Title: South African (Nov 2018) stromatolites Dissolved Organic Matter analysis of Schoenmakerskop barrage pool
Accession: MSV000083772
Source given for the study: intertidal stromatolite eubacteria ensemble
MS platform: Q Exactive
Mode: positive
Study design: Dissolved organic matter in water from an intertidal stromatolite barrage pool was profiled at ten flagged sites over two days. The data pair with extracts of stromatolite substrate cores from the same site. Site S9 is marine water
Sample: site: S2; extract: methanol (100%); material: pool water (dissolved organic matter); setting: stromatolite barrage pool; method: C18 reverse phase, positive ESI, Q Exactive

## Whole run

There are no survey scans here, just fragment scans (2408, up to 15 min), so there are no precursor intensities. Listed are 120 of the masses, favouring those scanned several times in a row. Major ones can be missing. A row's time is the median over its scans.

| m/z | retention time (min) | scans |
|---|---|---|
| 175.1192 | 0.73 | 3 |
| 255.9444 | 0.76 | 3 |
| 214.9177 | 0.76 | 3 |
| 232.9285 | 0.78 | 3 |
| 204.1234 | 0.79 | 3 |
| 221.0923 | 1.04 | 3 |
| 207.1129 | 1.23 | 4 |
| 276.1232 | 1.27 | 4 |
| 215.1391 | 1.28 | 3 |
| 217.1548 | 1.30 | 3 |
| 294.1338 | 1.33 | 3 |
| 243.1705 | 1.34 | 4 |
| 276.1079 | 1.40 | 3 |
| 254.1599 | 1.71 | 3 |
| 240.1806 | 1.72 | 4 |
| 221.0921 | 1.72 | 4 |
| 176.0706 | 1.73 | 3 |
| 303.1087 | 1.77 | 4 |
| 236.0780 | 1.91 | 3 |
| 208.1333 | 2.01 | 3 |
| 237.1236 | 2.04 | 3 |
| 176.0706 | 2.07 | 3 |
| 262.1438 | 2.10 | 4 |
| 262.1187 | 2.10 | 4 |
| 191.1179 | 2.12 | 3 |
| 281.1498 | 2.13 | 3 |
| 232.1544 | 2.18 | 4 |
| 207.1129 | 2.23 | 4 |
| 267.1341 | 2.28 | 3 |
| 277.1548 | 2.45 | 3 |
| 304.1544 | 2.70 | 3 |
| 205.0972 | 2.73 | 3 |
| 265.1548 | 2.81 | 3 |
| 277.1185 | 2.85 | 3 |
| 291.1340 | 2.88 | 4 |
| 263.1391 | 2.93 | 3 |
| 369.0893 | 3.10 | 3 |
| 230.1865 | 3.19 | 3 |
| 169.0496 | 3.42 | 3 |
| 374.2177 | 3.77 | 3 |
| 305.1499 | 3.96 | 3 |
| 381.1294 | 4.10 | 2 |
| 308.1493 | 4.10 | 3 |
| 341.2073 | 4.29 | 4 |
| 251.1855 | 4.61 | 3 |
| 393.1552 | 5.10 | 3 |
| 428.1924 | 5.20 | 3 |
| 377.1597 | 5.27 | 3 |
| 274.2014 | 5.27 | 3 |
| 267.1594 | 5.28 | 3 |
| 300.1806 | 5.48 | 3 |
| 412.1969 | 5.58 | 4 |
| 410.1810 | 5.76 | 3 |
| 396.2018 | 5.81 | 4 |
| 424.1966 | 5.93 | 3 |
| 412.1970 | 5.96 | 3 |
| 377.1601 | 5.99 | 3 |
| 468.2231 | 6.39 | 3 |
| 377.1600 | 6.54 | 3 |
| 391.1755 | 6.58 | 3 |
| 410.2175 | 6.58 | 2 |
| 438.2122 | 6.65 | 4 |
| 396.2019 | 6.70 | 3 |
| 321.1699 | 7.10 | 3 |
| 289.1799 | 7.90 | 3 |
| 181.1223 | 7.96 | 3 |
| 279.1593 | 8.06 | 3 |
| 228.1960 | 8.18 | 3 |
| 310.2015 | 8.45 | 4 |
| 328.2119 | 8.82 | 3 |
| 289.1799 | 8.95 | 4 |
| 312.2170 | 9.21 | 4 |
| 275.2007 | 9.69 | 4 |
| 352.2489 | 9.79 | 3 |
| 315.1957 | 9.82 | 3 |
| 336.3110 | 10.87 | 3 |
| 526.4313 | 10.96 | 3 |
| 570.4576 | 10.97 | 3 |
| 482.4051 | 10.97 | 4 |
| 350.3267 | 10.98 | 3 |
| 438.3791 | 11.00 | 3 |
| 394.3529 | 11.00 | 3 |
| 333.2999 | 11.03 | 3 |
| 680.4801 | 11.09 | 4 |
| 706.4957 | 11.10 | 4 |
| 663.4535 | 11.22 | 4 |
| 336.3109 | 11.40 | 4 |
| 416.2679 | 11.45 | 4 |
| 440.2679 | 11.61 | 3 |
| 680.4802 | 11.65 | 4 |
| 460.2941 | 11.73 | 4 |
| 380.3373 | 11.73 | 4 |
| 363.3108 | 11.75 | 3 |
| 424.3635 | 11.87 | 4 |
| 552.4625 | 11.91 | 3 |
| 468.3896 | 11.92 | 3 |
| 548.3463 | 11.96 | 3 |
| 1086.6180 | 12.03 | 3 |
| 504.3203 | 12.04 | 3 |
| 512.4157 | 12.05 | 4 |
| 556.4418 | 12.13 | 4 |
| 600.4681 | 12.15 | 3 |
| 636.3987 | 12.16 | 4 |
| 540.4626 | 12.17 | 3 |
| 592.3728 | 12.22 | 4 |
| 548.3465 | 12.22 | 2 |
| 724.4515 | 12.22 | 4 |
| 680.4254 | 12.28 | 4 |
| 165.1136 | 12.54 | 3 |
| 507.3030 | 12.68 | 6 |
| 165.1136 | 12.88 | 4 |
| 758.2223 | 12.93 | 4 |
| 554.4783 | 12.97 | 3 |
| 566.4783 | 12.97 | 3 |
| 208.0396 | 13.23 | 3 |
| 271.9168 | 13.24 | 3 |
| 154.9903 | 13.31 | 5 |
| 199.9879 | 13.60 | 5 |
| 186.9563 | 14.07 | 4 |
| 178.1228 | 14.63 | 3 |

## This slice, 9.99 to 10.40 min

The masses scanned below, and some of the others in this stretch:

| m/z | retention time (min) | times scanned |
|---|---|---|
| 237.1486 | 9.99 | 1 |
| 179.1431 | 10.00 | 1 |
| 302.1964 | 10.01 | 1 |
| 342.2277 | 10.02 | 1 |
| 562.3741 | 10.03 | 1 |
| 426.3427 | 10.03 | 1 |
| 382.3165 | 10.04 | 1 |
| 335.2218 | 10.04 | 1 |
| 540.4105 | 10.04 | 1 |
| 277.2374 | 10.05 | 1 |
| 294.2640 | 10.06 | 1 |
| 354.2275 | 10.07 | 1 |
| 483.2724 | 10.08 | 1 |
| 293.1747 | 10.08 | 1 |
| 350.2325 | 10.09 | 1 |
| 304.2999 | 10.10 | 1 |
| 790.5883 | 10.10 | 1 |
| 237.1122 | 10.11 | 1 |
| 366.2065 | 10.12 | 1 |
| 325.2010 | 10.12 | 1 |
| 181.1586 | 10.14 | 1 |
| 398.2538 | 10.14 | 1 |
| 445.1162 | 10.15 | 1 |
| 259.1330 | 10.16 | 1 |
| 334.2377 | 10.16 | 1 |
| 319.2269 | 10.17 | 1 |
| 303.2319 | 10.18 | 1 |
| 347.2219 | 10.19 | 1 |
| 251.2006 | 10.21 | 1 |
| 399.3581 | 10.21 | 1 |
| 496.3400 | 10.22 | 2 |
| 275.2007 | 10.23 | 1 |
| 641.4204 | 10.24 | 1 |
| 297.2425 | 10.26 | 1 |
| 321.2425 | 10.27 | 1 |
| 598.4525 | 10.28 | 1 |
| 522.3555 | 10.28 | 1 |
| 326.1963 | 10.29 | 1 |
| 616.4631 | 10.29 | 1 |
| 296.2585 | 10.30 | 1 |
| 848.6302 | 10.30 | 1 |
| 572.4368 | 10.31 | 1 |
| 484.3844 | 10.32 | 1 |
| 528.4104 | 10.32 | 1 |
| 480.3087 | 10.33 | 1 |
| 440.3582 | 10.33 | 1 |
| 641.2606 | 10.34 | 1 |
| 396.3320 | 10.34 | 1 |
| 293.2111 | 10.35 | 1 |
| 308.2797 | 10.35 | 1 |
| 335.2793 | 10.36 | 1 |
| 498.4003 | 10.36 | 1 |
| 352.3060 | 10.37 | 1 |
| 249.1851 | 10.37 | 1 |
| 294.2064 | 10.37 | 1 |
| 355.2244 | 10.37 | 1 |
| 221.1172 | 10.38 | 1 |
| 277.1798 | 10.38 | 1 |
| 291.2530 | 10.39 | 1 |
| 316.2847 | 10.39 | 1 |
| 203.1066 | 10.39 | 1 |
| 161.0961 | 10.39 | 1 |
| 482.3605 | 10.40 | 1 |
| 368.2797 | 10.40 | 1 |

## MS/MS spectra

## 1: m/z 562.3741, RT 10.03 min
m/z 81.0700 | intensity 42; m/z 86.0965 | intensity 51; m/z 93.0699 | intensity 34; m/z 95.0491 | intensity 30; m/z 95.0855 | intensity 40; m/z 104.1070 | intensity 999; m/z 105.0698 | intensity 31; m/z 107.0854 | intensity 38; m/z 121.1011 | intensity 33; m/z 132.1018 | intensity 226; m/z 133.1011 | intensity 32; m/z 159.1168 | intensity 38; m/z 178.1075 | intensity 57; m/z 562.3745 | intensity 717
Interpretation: Best ion formula, uncertain: C32H52NO7+.
Assigned peaks:
562.3745: precursor
178.1075: C7H16NO4+
132.1018: C6H14NO2+
104.1070: C5H14NO+
86.0965: C5H12N+
81.0700: C6H9+

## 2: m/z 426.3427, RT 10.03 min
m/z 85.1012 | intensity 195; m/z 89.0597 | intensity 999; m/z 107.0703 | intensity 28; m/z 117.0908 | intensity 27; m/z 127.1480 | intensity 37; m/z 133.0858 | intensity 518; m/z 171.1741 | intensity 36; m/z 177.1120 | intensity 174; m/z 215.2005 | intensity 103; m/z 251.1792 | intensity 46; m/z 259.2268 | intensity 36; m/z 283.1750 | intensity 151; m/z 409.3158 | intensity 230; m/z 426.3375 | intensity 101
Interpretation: Ion C21H48NO7+, likely [M+NH4]+ of C21H44O7; structure open. Likely class: Organooxygen compounds.
Assigned peaks:
426.3375: precursor
409.3158: C21H45O7+
283.1750: C12H27O7+
215.2005: C13H27O2+
177.1120: C8H17O4+
133.0858: C6H13O3+
89.0597: C4H9O2+
85.1012: C6H13+
Ranked candidates for C21H44O7 [M+NH4]+:
0.49 CCCCCCCCCOCCOCCOCCOCCOCCOCCO
0.51 other

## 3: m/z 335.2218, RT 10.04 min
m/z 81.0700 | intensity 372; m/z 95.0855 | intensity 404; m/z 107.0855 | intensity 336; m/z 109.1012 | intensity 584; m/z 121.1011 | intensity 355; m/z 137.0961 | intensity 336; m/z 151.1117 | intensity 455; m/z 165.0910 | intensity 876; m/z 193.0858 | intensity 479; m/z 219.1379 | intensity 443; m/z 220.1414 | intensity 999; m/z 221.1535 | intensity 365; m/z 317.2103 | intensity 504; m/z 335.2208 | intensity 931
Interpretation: The ion is C20H31O4+.
Assigned peaks:
335.2208: precursor
317.2103: C20H29O3+
221.1535: C14H21O2+
219.1379: C14H19O2+
193.0858: C11H13O3+
165.0910: C10H13O2+
151.1117: C10H15O+
137.0961: C9H13O+
121.1011: C9H13+
109.1012: C8H13+
107.0855: C8H11+
95.0855: C7H11+
81.0700: C6H9+

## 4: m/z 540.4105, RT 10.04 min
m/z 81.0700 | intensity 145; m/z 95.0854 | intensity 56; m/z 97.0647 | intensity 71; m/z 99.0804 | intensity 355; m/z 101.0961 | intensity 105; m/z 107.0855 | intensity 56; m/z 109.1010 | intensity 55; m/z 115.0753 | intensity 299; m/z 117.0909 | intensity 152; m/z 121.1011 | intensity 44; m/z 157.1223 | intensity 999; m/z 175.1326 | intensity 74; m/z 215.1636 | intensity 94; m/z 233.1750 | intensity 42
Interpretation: Ion C27H58NO9+, likely [M+NH4]+ of C27H54O9; structure open. Likely class: Organooxygen compounds.
Assigned peaks:
233.1750: C12H25O4+
215.1636: C12H23O3+
175.1326: C9H19O3+
157.1223: C9H17O2+
121.1011: C9H13+
117.0909: C6H13O2+
115.0753: C6H11O2+
109.1010: C8H13+
107.0855: C8H11+
101.0961: C6H13O+
99.0804: C6H11O+
97.0647: C6H9O+
95.0854: C7H11+
81.0700: C6H9+
Ranked candidates for C27H54O9 [M+NH4]+:
0.20 C=CCOCC(C)OCC(C)OCC(C)OCC(C)OCC(C)OCC(C)OCC(C)OCC(C)O (in silico)
0.80 other

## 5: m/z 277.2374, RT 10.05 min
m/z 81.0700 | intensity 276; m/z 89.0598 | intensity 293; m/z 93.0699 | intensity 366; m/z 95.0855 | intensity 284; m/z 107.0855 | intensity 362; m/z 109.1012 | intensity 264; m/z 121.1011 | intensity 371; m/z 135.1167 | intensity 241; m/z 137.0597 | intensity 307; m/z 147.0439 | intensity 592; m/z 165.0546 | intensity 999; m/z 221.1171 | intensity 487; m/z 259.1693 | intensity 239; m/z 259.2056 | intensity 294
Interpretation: The ion is C15H33O4+. A better scan would help confirm this.

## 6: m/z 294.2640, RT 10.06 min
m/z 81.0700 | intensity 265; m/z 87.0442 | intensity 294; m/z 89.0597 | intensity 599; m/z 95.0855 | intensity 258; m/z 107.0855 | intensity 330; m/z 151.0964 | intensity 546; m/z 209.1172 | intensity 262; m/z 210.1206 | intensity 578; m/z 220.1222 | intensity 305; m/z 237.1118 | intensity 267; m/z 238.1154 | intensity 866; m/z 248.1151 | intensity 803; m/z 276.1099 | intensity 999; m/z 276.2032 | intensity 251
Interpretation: The ion is C15H36NO4+. A better scan would help confirm this.

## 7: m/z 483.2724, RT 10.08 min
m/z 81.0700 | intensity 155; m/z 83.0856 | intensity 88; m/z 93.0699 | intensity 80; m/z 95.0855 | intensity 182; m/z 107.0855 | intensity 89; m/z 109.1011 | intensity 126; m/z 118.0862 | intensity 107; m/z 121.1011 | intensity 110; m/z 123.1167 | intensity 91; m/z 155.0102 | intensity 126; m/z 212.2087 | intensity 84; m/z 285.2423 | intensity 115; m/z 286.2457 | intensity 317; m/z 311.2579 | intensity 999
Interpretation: Ion C22H44O9P+, likely [M+H]+ of C22H43O9P; structure open. Likely class: Glycerophospholipids.
Assigned peaks:
311.2579: C19H35O3+
285.2423: C17H33O3+
155.0102: C3H8O5P+
123.1167: C9H15+
121.1011: C9H13+
109.1011: C8H13+
107.0855: C8H11+
95.0855: C7H11+
93.0699: C7H9+
83.0856: C6H11+
81.0700: C6H9+

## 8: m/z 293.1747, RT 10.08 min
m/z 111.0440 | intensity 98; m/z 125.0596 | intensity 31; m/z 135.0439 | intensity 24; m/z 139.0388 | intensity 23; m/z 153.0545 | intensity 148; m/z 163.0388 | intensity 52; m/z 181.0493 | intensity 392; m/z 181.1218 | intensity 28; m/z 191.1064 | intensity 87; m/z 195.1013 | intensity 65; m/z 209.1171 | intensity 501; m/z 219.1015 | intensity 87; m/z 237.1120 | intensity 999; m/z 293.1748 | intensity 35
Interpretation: Ion C17H25O4+, likely [M+H]+ of C17H24O4; structure open.
Assigned peaks:
293.1748: precursor
237.1120: C13H17O4+
219.1015: C13H15O3+
209.1171: C12H17O3+
195.1013: C11H15O3+
191.1064: C12H15O2+
181.0493: C9H9O4+
163.0388: C9H7O3+
153.0545: C8H9O3+
111.0440: C6H7O2+

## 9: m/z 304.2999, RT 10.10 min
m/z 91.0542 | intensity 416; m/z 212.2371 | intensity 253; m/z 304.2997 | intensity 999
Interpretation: Benzododecinium, CCCCCCCCCCCC[N+](C)(C)Cc1ccccc1 or a close isomer (C21H38N, [M]+). Likely class: Benzene and substituted derivatives.
Assigned peaks:
304.2997: precursor
212.2371: C14H30N+
91.0542: C7H7+

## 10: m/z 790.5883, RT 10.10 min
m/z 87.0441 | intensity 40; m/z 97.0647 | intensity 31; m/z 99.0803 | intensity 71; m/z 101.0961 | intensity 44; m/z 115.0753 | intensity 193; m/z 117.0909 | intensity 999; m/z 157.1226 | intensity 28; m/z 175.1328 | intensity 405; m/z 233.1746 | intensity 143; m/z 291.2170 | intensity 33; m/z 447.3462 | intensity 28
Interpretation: [M+NH4]+ of C39H80O14, probably CC(O)COC(C)COC(C)COC(C)COC(C)COC(C)COC(C)COC(C)COC(C)COC(C)COC(C)COC(C)COC(C)CO. Likely class: Organooxygen compounds.
Assigned peaks:
233.1746: C12H25O4+
175.1328: C9H19O3+
117.0909: C6H13O2+
115.0753: C6H11O2+
101.0961: C6H13O+
99.0803: C6H11O+
Ranked candidates for C39H80O14 [M+NH4]+:
0.76 CC(O)COC(C)COC(C)COC(C)COC(C)COC(C)COC(C)COC(C)COC(C)COC(C)COC(C)COC(C)COC(C)CO
0.24 other

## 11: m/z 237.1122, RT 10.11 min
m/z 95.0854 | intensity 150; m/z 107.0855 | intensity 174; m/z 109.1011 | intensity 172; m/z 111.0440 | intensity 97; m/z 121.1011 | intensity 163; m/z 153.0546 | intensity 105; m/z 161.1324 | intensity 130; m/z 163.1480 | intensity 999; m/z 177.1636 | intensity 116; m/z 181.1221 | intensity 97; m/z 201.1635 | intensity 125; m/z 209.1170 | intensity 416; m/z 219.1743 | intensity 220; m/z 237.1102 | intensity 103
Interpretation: Best ion formula, uncertain: C13H17O4+.

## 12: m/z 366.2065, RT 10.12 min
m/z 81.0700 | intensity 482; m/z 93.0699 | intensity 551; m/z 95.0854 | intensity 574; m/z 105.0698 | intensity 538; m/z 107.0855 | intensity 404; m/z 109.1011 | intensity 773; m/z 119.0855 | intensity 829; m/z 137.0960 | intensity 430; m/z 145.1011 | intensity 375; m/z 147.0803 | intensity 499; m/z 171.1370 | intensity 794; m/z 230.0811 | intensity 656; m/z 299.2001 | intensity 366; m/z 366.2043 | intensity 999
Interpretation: Ion C23H28NO3+, likely [M+H]+ of C23H27NO3; structure open. A better scan would help confirm this.
Assigned peaks:
366.2043: precursor
299.2001: C20H27O2+
230.0811: C13H12NO3+
171.1370: C10H19O2+
147.0803: C10H11O+
145.1011: C11H13+
137.0960: C9H13O+
119.0855: C9H11+
109.1011: C8H13+
107.0855: C8H11+
105.0698: C8H9+
95.0854: C7H11+
93.0699: C7H9+
81.0700: C6H9+

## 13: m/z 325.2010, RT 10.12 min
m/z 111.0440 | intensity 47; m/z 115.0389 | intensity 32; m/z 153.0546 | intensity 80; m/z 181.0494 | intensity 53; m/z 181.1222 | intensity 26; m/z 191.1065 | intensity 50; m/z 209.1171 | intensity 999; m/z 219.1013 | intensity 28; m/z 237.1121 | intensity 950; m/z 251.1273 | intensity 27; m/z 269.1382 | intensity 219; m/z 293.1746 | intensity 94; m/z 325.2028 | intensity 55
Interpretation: Ion C18H29O5+, likely [M+H]+ of C18H28O5; structure open.
Assigned peaks:
325.2028: precursor
293.1746: C17H25O4+
269.1382: C14H21O5+
237.1121: C13H17O4+
209.1171: C12H17O3+
191.1065: C12H15O2+
181.0494: C9H9O4+
153.0546: C8H9O3+
111.0440: C6H7O2+

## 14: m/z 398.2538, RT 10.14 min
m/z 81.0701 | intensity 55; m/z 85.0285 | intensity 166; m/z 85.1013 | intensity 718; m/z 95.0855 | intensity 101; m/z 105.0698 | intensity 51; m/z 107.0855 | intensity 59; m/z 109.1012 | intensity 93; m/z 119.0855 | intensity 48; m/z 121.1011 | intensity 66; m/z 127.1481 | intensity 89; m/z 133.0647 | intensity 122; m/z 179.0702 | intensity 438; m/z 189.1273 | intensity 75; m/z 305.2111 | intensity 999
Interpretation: Best ion formula, uncertain: C21H36NO6+.
Assigned peaks:
305.2111: C19H29O3+
189.1273: C13H17O+
179.0702: C10H11O3+
133.0647: C9H9O+
127.1481: C9H19+
121.1011: C9H13+
119.0855: C9H11+
109.1012: C8H13+
107.0855: C8H11+
105.0698: C8H9+
95.0855: C7H11+
85.1013: C6H13+
85.0285: C4H5O2+
81.0701: C6H9+

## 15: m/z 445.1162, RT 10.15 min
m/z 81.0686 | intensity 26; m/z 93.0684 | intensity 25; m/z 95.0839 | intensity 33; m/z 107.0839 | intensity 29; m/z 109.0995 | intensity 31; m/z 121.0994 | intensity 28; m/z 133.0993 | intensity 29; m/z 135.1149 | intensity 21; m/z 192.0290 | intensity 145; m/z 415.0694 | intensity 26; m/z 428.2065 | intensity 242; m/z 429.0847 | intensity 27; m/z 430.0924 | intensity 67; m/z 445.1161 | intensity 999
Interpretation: No formula scored well. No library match.

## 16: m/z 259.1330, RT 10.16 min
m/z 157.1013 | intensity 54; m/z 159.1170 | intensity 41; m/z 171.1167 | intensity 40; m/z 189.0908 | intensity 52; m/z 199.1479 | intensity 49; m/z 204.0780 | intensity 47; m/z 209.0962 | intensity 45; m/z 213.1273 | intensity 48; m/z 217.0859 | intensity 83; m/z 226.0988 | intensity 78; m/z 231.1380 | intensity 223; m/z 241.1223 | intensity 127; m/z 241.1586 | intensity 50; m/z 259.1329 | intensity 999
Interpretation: The ion is C16H19O3+.
Assigned peaks:
259.1329: precursor
241.1223: C16H17O2+
231.1380: C15H19O2+
226.0988: C15H14O2+•
217.0859: C13H13O3+
213.1273: C15H17O+
209.0962: C15H13O+
204.0780: C12H12O3+•
189.0908: C12H13O2+
171.1167: C13H15+
159.1170: C12H15+
157.1013: C12H13+

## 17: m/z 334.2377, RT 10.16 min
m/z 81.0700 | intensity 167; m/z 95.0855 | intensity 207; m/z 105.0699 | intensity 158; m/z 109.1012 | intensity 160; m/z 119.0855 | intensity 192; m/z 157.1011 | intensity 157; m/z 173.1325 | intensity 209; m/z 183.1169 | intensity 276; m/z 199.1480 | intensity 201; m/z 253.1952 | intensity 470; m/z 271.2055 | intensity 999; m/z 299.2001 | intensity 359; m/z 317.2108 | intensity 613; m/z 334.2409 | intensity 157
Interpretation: Ion C20H32NO3+, likely [M+NH4]+ of C20H28O3; structure open.
Assigned peaks:
334.2409: precursor
317.2108: C20H29O3+
299.2001: C20H27O2+
271.2055: C19H27O+
253.1952: C19H25+
199.1480: C15H19+
183.1169: C14H15+
173.1325: C13H17+
157.1011: C12H13+
119.0855: C9H11+
109.1012: C8H13+
105.0699: C8H9+
95.0855: C7H11+
81.0700: C6H9+

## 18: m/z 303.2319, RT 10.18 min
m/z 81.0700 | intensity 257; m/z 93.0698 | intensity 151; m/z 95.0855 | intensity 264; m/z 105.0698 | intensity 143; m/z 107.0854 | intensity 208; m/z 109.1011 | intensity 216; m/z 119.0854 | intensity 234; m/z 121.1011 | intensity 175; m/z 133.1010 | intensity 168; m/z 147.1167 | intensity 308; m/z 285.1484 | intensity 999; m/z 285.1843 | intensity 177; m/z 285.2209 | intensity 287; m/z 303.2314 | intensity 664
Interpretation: The ion is C20H31O2+.
Assigned peaks:
303.2314: precursor
285.2209: C20H29O+
147.1167: C11H15+
133.1010: C10H13+
121.1011: C9H13+
119.0854: C9H11+
109.1011: C8H13+
107.0854: C8H11+
105.0698: C8H9+
95.0855: C7H11+
93.0698: C7H9+
81.0700: C6H9+

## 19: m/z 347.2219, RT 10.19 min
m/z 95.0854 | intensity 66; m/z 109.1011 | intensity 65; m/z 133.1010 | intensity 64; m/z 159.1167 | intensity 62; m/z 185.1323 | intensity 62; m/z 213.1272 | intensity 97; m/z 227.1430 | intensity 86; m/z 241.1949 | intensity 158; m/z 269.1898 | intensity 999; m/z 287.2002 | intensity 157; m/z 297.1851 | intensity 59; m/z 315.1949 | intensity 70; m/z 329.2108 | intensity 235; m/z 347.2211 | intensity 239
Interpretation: The ion is C21H31O4+. Likely class: Prenol lipids.
Assigned peaks:
347.2211: precursor
329.2108: C21H29O3+
315.1949: C20H27O3+
297.1851: C20H25O2+
287.2002: C19H27O2+
269.1898: C19H25O+
241.1949: C18H25+
227.1430: C16H19O+
213.1272: C15H17O+
185.1323: C14H17+
159.1167: C12H15+
133.1010: C10H13+
109.1011: C8H13+
95.0854: C7H11+

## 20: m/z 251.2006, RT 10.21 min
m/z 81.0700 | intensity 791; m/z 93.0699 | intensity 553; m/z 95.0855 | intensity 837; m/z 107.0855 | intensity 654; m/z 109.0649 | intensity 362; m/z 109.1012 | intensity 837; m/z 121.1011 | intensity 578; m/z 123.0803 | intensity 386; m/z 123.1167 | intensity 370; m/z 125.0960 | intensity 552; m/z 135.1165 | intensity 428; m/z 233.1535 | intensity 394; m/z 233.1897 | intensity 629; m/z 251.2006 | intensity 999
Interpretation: The ion is C16H27O2+.
Assigned peaks:
251.2006: precursor
233.1897: C16H25O+
135.1165: C10H15+
125.0960: C8H13O+
123.1167: C9H15+
123.0803: C8H11O+
121.1011: C9H13+
109.1012: C8H13+
109.0649: C7H9O+
107.0855: C8H11+
95.0855: C7H11+
93.0699: C7H9+
81.0700: C6H9+

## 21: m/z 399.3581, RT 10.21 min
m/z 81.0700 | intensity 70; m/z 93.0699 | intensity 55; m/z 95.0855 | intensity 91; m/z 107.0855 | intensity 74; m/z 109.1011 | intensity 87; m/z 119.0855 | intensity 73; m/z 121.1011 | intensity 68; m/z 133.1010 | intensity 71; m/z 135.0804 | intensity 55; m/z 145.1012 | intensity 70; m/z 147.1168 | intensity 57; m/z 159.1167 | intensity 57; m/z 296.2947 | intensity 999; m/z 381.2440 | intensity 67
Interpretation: Tentative formulas, best first: C23H47N2O3+ 0.77. The first would be C23H46N2O3 as [M+H]+. Under C23H47N2O3+: assigned product ions: 296.2947 C19H38NO+, 159.1167 C12H15+, 147.1168 C11H15+, 145.1012 C11H13+, 135.0804 C9H11O+, 133.1010 C10H13+, 121.1011 C9H13+, 119.0855 C9H11+, 109.1011 C8H13+, 107.0855 C8H11+, 95.0855 C7H11+, 93.0699 C7H9+, 81.0700 C6H9+. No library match. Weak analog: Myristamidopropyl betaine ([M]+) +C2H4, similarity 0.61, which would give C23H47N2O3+.

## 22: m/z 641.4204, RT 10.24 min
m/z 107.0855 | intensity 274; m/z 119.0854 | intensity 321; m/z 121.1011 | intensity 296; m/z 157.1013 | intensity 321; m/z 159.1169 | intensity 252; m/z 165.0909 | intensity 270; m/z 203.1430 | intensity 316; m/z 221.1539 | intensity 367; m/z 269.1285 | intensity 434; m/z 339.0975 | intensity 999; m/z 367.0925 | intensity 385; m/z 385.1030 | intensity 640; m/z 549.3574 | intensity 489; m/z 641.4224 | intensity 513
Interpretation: The ion is C42H57O5+.
Assigned peaks:
641.4224: precursor
549.3574: C35H49O5+
221.1539: C14H21O2+
203.1430: C14H19O+
165.0909: C10H13O2+
159.1169: C12H15+
157.1013: C12H13+
121.1011: C9H13+
119.0854: C9H11+
107.0855: C8H11+
Ranked candidates for C42H58O6 [M+H-H2O]+:
0.23 Fucoxanthin, CC(=O)OC1CC(C)(C)C(=C=CC(C)=CC=CC(C)=CC=CC=C(C)C=CC=C(C)C(=O)CC23OC2(C)CC(O)CC3(C)C)C(C)(O)C1
0.77 other

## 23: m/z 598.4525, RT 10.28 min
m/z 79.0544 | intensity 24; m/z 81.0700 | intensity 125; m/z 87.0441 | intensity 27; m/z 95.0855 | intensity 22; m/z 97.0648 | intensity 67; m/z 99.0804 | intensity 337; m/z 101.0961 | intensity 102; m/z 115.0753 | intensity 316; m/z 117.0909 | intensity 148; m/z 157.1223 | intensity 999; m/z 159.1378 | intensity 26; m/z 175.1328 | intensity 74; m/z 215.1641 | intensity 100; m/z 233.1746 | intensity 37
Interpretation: Ion C30H64NO10+, likely [M+NH4]+ of C30H60O10; structure open. Likely class: Organooxygen compounds.
Assigned peaks:
215.1641: C12H23O3+
175.1328: C9H19O3+
157.1223: C9H17O2+
117.0909: C6H13O2+
115.0753: C6H11O2+
101.0961: C6H13O+
99.0804: C6H11O+
97.0648: C6H9O+
81.0700: C6H9+
Ranked candidates for C30H60O10 [M+NH4]+:
0.16 C=CCOCC(C)OCC(C)OCC(C)OCC(C)OCC(C)OCC(C)OCC(C)OCC(C)OCC(C)O (in silico)
0.04 C=CCOC(C)COC(C)COC(C)COC(C)COC(C)COC(C)COC(C)COC(C)COC(C)CO (in silico)
0.03 1,5,9,13,17,21,25,29,33,37-decaoxacyclotetracontane, C1COCCCOCCCOCCCOCCCOCCCOCCCOCCCOCCCOCCCOC1
0.77 other

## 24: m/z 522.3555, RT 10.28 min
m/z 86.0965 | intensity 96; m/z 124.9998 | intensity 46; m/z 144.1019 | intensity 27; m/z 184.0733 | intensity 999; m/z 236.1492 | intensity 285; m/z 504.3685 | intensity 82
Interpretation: The ion is C26H53NO7P+. Likely class: Glycerophospholipids.
Assigned peaks:
184.0733: C5H15NO4P+
124.9998: C2H6O4P+
86.0965: C5H12N+

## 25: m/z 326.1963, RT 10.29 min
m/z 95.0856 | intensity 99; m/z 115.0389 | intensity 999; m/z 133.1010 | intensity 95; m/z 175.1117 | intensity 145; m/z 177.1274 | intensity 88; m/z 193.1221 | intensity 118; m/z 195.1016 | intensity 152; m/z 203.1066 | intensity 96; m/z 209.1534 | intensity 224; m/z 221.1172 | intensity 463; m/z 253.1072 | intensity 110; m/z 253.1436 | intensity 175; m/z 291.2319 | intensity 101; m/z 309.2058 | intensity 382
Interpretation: Best ion formula, uncertain: C17H28NO5+.
Assigned peaks:
253.1436: C14H21O4+
253.1072: C13H17O5+
221.1172: C13H17O3+
209.1534: C13H21O2+
195.1016: C11H15O3+
193.1221: C12H17O2+
177.1274: C12H17O+
175.1117: C12H15O+
133.1010: C10H13+
115.0389: C5H7O3+
95.0856: C7H11+

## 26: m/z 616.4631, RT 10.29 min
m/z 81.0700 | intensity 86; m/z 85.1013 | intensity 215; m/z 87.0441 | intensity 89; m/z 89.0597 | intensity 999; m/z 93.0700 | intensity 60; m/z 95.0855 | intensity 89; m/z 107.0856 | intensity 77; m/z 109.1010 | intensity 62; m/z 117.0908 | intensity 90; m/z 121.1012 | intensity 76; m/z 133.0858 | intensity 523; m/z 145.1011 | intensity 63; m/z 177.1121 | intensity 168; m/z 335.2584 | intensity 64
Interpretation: Tentatively CCCCCCCCCCOCCOCCOCCOCCOCCOCCOCCOCCOCCOCCO or a related isomer (C30H62O11, [M+NH4]+). Likely class: Organooxygen compounds.
Assigned peaks:
335.2584: C21H35O3+
177.1121: C8H17O4+
145.1011: C11H13+
133.0858: C6H13O3+
121.1012: C9H13+
117.0908: C6H13O2+
109.1010: C8H13+
107.0856: C8H11+
95.0855: C7H11+
93.0700: C7H9+
89.0597: C4H9O2+
87.0441: C4H7O2+
85.1013: C6H13+
81.0700: C6H9+
Ranked candidates for C30H62O11 [M+NH4]+:
0.35 CCCCCCCCCCOCCOCCOCCOCCOCCOCCOCCOCCOCCOCCO
0.65 other

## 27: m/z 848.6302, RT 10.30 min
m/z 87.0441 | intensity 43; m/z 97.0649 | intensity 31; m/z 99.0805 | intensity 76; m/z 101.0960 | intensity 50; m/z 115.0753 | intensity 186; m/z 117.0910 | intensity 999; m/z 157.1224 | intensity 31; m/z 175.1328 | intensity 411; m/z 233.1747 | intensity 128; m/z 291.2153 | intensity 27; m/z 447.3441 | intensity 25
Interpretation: [M+NH4]+ of C42H86O15, probably CC(O)COC(C)COC(C)COC(C)COC(C)COC(C)COC(C)COC(C)COC(C)COC(C)COC(C)COC(C)COC(C)COC(C)CO. Likely class: Organooxygen compounds.
Assigned peaks:
233.1747: C12H25O4+
175.1328: C9H19O3+
117.0910: C6H13O2+
115.0753: C6H11O2+
101.0960: C6H13O+
99.0805: C6H11O+
87.0441: C4H7O2+
Ranked candidates for C42H86O15 [M+NH4]+:
0.78 CC(O)COC(C)COC(C)COC(C)COC(C)COC(C)COC(C)COC(C)COC(C)COC(C)COC(C)COC(C)COC(C)COC(C)CO
0.22 other

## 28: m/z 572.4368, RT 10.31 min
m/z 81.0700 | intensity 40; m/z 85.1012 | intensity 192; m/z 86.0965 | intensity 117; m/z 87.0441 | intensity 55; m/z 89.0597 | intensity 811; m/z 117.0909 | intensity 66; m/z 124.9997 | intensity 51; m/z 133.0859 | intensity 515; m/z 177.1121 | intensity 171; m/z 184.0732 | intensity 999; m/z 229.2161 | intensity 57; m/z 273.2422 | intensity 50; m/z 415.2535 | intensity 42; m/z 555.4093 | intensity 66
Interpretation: Small ions: 133.0859 C6H13O3+, 117.0909 C6H13O2+, 89.0597 C4H9O2+, 87.0441 C4H7O2+, 86.0965 C5H12N+, 85.1012 C6H13+. No formula scored well. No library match.

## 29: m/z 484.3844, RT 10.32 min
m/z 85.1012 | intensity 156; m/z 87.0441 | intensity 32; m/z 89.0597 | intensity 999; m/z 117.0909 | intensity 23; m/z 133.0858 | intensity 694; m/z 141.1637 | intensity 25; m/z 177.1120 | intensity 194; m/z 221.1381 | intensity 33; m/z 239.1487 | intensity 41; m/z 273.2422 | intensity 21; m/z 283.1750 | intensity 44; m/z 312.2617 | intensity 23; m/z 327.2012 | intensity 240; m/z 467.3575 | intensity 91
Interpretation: Tentatively CCCCCCCCCCOCCOCCOCCOCCOCCOCCOCCO or a related isomer (C24H50O8, [M+NH4]+). Likely class: Organooxygen compounds.
Assigned peaks:
467.3575: C24H51O8+
327.2012: C14H31O8+
283.1750: C12H27O7+
239.1487: C10H23O6+
177.1120: C8H17O4+
133.0858: C6H13O3+
89.0597: C4H9O2+
85.1012: C6H13+

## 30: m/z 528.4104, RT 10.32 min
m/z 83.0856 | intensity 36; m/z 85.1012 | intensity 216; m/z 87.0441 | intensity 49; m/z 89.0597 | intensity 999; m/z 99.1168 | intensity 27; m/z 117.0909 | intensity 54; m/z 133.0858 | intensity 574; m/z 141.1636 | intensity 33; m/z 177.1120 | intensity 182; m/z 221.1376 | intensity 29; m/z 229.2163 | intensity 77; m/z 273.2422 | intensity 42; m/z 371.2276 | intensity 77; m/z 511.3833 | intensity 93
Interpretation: Ion C26H58NO9+, likely [M+NH4]+ of C26H54O9; structure open. Likely class: Organooxygen compounds.
Assigned peaks:
511.3833: C26H55O9+
371.2276: C16H35O9+
273.2422: C16H33O3+
229.2163: C14H29O2+
177.1120: C8H17O4+
133.0858: C6H13O3+
117.0909: C6H13O2+
89.0597: C4H9O2+
87.0441: C4H7O2+
85.1012: C6H13+
Ranked candidates for C26H54O9 [M+NH4]+:
0.46 CCCCCCCCCCOCCOCCOCCOCCOCCOCCOCCOCCO
0.05 CC(C)CCCCCCCOCCOCCOCCOCCOCCOCCOCCOCCO
0.49 other

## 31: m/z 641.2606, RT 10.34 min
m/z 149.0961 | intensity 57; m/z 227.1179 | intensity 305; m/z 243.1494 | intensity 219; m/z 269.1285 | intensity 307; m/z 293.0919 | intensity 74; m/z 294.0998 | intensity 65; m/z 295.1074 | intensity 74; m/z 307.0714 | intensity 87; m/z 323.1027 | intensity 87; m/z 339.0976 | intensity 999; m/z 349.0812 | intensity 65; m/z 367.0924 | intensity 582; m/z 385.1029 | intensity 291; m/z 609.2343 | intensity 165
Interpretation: Ion C35H37N4O8+, likely [M+H]+ of C35H36N4O8; structure open. Likely class: Tetrapyrroles and derivatives.
Assigned peaks:
609.2343: C34H33N4O7+
385.1029: C19H17N2O7+
367.0924: C19H15N2O6+
349.0812: C19H13N2O5+
339.0976: C18H15N2O5+
323.1027: C18H15N2O4+
307.0714: C17H11N2O4+
295.1074: C17H15N2O3+
293.0919: C17H13N2O3+
269.1285: C16H17N2O2+
243.1494: C15H19N2O+
227.1179: C14H15N2O+
149.0961: C10H13O+

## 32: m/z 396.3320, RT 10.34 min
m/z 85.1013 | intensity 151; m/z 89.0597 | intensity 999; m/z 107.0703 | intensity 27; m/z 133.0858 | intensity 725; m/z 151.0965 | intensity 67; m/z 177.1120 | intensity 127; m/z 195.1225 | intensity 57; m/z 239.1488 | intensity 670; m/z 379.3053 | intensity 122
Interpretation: Tentatively 2-[2-[2-[2-(2-decoxyethoxy)ethoxy]ethoxy]ethoxy]ethanol, CCCCCCCCCCOCCOCCOCCOCCOCCO or a related isomer (C20H42O6, [M+NH4]+). Likely class: Organooxygen compounds.
Assigned peaks:
379.3053: C20H43O6+
239.1488: C10H23O6+
195.1225: C8H19O5+
177.1120: C8H17O4+
151.0965: C6H15O4+
133.0858: C6H13O3+
89.0597: C4H9O2+
85.1013: C6H13+

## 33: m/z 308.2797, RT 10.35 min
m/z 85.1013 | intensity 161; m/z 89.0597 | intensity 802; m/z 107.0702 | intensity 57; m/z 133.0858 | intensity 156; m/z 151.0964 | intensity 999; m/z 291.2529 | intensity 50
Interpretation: Tentatively 2-[2-(2-decoxyethoxy)ethoxy]ethanol, CCCCCCCCCCOCCOCCOCCO or a related isomer (C16H34O4, [M+NH4]+). Likely class: Organooxygen compounds.
Assigned peaks:
291.2529: C16H35O4+
151.0964: C6H15O4+
107.0702: C4H11O3+
85.1013: C6H13+

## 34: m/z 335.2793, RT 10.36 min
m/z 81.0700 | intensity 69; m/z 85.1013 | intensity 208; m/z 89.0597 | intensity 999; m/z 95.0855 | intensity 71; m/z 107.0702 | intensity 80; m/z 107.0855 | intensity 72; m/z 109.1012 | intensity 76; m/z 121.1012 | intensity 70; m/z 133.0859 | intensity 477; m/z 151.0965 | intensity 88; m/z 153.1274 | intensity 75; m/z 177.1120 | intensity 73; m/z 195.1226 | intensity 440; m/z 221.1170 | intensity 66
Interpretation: Ion C18H39O5+, likely [M+H]+ of C18H38O5; structure open. Likely class: Organooxygen compounds.
Assigned peaks:
195.1226: C8H19O5+
153.1274: C10H17O+
151.0965: C6H15O4+
121.1012: C9H13+
109.1012: C8H13+
107.0855: C8H11+
107.0702: C4H11O3+
95.0855: C7H11+
85.1013: C6H13+
81.0700: C6H9+

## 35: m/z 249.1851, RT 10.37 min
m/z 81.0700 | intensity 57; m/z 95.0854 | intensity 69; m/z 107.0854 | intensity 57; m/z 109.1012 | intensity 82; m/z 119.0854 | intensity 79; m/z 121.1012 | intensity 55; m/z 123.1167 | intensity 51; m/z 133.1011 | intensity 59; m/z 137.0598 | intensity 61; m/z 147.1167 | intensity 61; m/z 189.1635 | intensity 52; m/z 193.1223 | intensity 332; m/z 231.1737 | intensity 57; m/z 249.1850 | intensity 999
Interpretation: The ion is C16H25O2+.
Assigned peaks:
249.1850: precursor
231.1737: C16H23O+
193.1223: C12H17O2+
189.1635: C14H21+
147.1167: C11H15+
137.0598: C8H9O2+
133.1011: C10H13+
123.1167: C9H15+
121.1012: C9H13+
119.0854: C9H11+
109.1012: C8H13+
107.0854: C8H11+
95.0854: C7H11+
81.0700: C6H9+

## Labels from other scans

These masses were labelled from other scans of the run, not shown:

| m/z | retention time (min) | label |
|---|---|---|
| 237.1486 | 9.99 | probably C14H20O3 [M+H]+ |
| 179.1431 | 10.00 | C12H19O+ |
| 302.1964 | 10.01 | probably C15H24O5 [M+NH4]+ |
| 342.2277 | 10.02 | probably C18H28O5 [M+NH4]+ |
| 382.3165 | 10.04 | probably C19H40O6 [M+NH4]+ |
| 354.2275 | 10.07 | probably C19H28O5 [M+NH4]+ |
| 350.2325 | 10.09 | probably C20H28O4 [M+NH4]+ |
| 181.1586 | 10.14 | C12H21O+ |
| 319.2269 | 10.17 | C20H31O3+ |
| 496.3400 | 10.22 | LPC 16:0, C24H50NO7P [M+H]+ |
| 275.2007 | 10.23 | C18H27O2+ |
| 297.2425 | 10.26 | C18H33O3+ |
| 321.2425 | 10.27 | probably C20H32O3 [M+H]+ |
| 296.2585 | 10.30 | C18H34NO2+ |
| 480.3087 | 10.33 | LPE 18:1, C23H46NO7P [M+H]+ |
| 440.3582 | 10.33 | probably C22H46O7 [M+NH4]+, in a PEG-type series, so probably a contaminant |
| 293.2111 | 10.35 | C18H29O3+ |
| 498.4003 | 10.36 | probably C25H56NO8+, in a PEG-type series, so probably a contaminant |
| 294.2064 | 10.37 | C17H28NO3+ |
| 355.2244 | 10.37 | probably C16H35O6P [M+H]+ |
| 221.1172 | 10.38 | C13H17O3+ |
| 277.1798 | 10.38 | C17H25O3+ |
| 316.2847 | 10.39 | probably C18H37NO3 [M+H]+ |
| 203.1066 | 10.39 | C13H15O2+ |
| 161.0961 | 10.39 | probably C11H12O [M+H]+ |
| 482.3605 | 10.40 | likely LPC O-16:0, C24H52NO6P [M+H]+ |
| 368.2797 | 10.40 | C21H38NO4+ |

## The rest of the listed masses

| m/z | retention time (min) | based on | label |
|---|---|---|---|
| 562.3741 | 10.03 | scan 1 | tentatively C32H52NO7+ |
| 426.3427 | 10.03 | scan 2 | probably C21H44O7 [M+NH4]+ |
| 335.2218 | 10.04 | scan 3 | C20H31O4+ |
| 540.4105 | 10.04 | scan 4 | probably C27H54O9 [M+NH4]+ |
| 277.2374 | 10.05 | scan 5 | probably C15H33O4+ |
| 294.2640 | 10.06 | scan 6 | probably C15H36NO4+ |
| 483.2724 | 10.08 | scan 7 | probably C22H43O9P [M+H]+ |
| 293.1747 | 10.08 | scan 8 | probably C17H24O4 [M+H]+ |
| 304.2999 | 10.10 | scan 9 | Benzododecinium or an isomer, C21H38N [M]+, usually a lab contaminant |
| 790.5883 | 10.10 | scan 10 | likely CC(O)COC(C)COC(C)COC(C)COC(C)COC(C)COC(C)COC(C)COC(C)COC(C)COC(C)COC(C)COC(C)CO, C39H80O14 [M+NH4]+, usually a lab contaminant |
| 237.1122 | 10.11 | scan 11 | tentatively C13H17O4+ |
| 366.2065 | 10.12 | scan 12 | probably C23H27NO3 [M+H]+ |
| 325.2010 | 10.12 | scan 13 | probably C18H28O5 [M+H]+ |
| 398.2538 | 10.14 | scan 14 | tentatively C21H36NO6+ |
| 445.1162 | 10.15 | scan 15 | unlabelled |
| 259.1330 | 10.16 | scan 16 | C16H19O3+ |
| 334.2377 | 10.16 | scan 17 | probably C20H28O3 [M+NH4]+ |
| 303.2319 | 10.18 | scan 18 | C20H31O2+ |
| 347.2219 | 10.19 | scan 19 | C21H31O4+ |
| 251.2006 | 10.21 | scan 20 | C16H27O2+ |
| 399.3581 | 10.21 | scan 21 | unlabelled |
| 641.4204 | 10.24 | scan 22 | C42H57O5+ |
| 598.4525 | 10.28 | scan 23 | probably C30H60O10 [M+NH4]+ |
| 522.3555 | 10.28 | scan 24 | C26H53NO7P+ |
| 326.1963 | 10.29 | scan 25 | tentatively C17H28NO5+ |
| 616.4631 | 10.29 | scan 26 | tentatively CCCCCCCCCCOCCOCCOCCOCCOCCOCCOCCOCCOCCOCCO or an isomer, C30H62O11 [M+NH4]+, usually a lab contaminant |
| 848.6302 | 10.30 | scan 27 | likely CC(O)COC(C)COC(C)COC(C)COC(C)COC(C)COC(C)COC(C)COC(C)COC(C)COC(C)COC(C)COC(C)COC(C)CO, C42H86O15 [M+NH4]+, usually a lab contaminant |
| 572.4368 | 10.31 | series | likely a PEG-type polymer or detergent, one of a series with steps of C2H4O |
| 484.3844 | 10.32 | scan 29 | tentatively CCCCCCCCCCOCCOCCOCCOCCOCCOCCOCCO or an isomer, C24H50O8 [M+NH4]+, usually a lab contaminant |
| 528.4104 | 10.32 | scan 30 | probably C26H54O9 [M+NH4]+, in a PEG-type series, so probably a contaminant |
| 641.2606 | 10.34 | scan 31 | probably C35H36N4O8 [M+H]+ |
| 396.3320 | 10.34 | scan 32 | tentatively 2-[2-[2-[2-(2-decoxyethoxy)ethoxy]ethoxy]ethoxy]ethanol or an isomer, C20H42O6 [M+NH4]+, usually a lab contaminant |
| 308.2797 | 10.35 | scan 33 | tentatively 2-[2-(2-decoxyethoxy)ethoxy]ethanol or an isomer, C16H34O4 [M+NH4]+, usually a lab contaminant |
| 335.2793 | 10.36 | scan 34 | probably C18H38O5 [M+H]+ |
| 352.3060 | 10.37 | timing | probably [M+NH4]+ of the molecule that gives 335.2793 (C18H38O5) |
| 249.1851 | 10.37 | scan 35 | C16H25O2+ |
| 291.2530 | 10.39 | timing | probably [M+H]+ of the molecule that gives 308.2797 (tentatively 2-[2-(2-decoxyethoxy)ethoxy]ethanol or an isomer), usually a lab contaminant |

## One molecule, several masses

- At 10.35 min, 2 masses probably come from one molecule, tentatively 2-[2-(2-decoxyethoxy)ethoxy]ethanol or an isomer (C16H34O4), usually a lab contaminant: 308.2797 [M+NH4]+ and 291.2530 [M+H]+.
- At 10.36 min, 2 masses probably come from one molecule, C18H38O5: 335.2793 [M+H]+ and 352.3060 [M+NH4]+.